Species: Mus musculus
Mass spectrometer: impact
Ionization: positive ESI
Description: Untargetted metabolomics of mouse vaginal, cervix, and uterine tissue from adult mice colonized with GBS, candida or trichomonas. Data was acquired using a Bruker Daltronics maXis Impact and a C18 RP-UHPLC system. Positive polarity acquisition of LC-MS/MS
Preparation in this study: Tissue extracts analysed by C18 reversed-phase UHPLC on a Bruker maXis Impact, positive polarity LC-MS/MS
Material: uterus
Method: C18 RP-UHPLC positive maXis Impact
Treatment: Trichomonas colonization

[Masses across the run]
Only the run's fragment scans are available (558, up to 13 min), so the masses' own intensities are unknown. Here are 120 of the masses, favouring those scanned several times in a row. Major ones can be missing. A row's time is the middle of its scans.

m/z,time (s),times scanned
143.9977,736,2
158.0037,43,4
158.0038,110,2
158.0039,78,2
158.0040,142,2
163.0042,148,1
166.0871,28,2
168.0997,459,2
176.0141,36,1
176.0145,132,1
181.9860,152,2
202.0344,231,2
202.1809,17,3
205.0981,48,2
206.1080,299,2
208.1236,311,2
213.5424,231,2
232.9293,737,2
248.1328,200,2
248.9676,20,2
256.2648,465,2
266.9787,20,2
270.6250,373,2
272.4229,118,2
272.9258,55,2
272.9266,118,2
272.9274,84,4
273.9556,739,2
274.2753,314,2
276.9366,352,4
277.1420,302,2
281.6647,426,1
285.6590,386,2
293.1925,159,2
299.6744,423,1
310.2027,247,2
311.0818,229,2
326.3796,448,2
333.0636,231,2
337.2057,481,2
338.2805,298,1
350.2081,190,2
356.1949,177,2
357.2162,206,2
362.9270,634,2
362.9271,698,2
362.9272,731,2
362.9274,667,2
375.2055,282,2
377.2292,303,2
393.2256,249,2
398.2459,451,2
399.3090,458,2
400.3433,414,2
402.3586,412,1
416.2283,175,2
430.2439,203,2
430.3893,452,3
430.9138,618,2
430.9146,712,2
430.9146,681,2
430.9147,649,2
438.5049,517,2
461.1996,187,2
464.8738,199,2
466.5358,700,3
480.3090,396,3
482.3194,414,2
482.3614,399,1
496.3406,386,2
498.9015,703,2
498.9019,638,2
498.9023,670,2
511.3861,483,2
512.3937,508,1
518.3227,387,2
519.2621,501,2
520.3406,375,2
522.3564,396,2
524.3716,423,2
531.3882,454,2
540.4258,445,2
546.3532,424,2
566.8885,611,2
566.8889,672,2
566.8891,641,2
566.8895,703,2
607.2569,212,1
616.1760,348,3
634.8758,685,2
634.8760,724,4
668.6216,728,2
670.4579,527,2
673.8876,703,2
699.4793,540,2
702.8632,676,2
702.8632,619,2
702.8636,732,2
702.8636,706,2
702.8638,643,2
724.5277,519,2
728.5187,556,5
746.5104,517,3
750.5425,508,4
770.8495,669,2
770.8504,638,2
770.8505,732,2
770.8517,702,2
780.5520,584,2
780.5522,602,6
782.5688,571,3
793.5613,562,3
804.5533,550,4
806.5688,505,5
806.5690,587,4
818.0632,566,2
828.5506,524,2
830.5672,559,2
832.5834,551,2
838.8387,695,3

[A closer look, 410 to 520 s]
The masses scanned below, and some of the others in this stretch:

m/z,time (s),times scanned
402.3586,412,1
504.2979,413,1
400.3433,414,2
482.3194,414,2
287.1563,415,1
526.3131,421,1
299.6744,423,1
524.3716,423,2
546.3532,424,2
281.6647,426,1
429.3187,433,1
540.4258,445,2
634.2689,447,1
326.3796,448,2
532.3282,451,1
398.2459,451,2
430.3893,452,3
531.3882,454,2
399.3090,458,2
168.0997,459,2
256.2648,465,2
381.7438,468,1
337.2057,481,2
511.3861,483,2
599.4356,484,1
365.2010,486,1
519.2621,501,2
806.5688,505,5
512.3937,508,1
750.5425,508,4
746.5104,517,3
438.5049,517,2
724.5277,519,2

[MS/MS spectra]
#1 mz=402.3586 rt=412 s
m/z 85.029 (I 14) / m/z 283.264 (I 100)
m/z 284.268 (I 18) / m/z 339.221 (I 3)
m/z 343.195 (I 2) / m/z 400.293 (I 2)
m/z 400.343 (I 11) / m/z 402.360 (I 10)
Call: Tentatively 2-hexadecanoyloxyethyl-bis(2-hydroxyethyl)-methylazanium, CCCCCCCCCCCCCCCC(=O)OCC[N+](C)(CCO)CCO or a related isomer (C23H48NO4, [M]+). Estimated probability 0.68.
Peaks: 85.029: C4H5O2+; 283.264: C18H35O2+; 402.360: precursor

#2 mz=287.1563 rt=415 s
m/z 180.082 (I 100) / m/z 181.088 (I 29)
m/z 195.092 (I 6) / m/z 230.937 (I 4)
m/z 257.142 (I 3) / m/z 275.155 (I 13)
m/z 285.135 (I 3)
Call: C20H19N2+; most likely C20H18N2 as [M+H]+. No structure assigned. Estimated probability 0.71.
Peaks: 180.082: C13H10N+; 195.092: C13H11N2+

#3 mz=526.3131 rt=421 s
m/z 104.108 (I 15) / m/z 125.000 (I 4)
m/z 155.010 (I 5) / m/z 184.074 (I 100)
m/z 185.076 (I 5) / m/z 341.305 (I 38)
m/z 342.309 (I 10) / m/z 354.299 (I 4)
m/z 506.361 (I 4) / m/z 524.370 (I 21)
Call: A weak lead: LPS 18:0, C24H48NO9P, [M+H]+. Estimated probability 0.57.
Peaks: 104.108: C5H14NO+; 125.000: C2H6O4P+; 155.010: C3H8O5P+; 184.074: C5H15NO4P+; 341.305: C21H41O3+; 354.299: C21H40NO3+

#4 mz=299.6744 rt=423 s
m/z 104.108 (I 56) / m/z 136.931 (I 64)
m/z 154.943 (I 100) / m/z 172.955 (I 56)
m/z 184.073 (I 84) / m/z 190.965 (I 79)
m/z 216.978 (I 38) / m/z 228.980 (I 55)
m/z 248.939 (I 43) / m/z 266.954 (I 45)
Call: No confident formula. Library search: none.

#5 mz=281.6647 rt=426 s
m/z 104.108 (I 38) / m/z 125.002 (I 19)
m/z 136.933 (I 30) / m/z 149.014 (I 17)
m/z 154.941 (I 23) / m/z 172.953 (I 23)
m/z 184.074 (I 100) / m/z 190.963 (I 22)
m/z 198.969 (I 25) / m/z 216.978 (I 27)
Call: Likely inorganic or metal-containing ion. This scan alone may not settle the call. Estimated probability 0.58.

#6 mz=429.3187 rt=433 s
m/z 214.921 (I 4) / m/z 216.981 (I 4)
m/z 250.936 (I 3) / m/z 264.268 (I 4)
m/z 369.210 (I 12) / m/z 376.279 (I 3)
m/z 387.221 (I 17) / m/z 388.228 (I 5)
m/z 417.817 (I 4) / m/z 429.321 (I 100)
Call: Ion formula probably C24H45O6+. This scan alone may not settle the call.

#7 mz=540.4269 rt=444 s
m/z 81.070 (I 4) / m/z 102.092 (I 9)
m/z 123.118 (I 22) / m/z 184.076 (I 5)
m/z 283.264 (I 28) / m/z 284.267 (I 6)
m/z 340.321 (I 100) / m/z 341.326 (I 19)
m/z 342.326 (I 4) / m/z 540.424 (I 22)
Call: C31H58NO6+; most likely C31H57NO6 as [M+H]+. No structure assigned. Estimated probability 0.80.
Peaks: 102.092: C5H12NO+; 184.076: C12H10NO+; 283.264: C18H35O2+; 340.321: C21H42NO2+; 540.424: precursor
Chance of each structure for C31H57NO6 [M+H]+: CCCCCCCCCCCCCCCC(=O)OCCN1C(C)(C)CC(OC(=O)CCC(=O)O)CC1(C)C (in silico): 23%; something else: 77%

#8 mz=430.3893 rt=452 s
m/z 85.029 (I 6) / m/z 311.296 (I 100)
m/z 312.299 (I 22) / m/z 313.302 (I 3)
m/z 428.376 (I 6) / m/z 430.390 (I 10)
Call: Tentatively bis(2-hydroxyethyl)-methyl-(2-octadecanoyloxyethyl)azanium, CCCCCCCCCCCCCCCCCC(=O)OCC[N+](C)(CCO)CCO or a related isomer (C25H52NO4, [M]+). Estimated probability 0.62.
Peaks: 85.029: C4H5O2+; 311.296: C20H39O2+; 430.390: precursor

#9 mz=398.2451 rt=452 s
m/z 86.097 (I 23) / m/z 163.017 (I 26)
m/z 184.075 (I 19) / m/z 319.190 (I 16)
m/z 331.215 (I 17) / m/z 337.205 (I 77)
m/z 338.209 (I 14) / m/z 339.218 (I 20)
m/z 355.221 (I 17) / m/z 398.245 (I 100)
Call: The ion is C26H33NNaO+. Another ion of the same compound would help confirm this. Some main peaks are unassigned, so the spectrum may be mixed.

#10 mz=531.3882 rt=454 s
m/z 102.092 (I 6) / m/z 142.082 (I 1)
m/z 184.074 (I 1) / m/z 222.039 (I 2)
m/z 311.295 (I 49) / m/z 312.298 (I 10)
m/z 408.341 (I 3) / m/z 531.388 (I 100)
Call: C27H56NaO8+; most likely C27H56O8 as [M+Na]+. No structure assigned. Another ion of the same compound would help confirm this. Estimated probability 0.71.
Peaks: 311.295: C20H39O2+; 531.388: precursor

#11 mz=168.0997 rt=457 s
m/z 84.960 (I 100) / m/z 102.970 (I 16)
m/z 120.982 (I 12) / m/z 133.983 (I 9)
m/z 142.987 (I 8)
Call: Likely inorganic or metal-containing ion. Estimated probability 0.80.

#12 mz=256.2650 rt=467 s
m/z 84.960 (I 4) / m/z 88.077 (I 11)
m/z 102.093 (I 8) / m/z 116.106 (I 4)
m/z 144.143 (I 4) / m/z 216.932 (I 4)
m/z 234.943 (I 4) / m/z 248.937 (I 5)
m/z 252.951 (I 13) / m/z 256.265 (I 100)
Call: Ion formula probably C16H34NO+. This scan alone may not settle the call.

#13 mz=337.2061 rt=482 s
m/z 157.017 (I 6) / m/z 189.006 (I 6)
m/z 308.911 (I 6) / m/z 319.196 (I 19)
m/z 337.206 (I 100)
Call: Ion formula probably C19H30ClN2O+. This scan alone may not settle the call. Estimated probability 0.73.
Peaks: 157.017: C6H6ClN2O+; 319.196: C19H28ClN2+; 337.206: precursor
Chance of each structure for C19H29ClN2O [M+H]+: CN1CCN(CC(c2cccc(Cl)c2)C2(O)CCCCC2)CC1: 33%; something else: 67%

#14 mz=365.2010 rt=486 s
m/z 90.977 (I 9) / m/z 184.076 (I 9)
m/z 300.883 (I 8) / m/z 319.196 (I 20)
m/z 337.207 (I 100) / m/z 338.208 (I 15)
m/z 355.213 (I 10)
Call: Mass differences fit CO to 337.207, CH2O2 to 319.196. No confident formula. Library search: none.

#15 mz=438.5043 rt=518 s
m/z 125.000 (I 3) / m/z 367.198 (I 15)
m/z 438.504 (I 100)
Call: Ion formula probably C30H64N+. This scan alone may not settle the call.

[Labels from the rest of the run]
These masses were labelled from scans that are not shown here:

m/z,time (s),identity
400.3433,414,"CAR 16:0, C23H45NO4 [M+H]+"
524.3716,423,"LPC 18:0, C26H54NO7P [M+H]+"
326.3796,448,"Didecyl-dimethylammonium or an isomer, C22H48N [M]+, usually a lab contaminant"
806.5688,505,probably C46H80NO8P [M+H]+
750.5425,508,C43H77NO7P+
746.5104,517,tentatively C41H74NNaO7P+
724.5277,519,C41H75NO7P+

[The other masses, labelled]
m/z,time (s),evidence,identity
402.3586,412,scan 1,"tentatively 2-hexadecanoyloxyethyl-bis(2-hydroxyethyl)-methylazanium or an isomer, C23H48NO4 [M]+, usually a lab contaminant"
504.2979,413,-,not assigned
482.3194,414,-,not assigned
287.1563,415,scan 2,probably C20H18N2 [M+H]+
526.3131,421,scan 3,"tentatively LPS 18:0, C24H48NO9P [M+H]+"
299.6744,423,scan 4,not assigned
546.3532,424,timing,probably [M+Na]+ of the molecule that gives 524.3716 (LPC 18:0)
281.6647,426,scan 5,probably an inorganic or metal-containing ion
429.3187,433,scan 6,tentatively C24H45O6+
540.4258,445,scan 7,probably C31H57NO6 [M+H]+
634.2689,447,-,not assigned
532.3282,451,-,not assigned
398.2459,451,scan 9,probably C26H33NNaO+ (the spectrum may be mixed)
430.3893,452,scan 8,"tentatively bis(2-hydroxyethyl)-methyl-(2-octadecanoyloxyethyl)azanium or an isomer, C25H52NO4 [M]+, usually a lab contaminant"
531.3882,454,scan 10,probably C27H56O8 [M+Na]+
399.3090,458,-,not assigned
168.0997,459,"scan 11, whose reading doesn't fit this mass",not assigned
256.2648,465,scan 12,tentatively C16H34NO+
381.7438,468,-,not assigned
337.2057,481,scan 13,tentatively C19H30ClN2O+
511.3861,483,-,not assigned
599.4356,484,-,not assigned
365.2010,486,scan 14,not assigned
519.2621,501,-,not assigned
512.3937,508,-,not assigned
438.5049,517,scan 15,tentatively C30H64N+

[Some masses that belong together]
- At 423 s, 2 masses probably come from one molecule, LPC 18:0 (C26H54NO7P): 524.3716 [M+H]+ and 546.3532 [M+Na]+.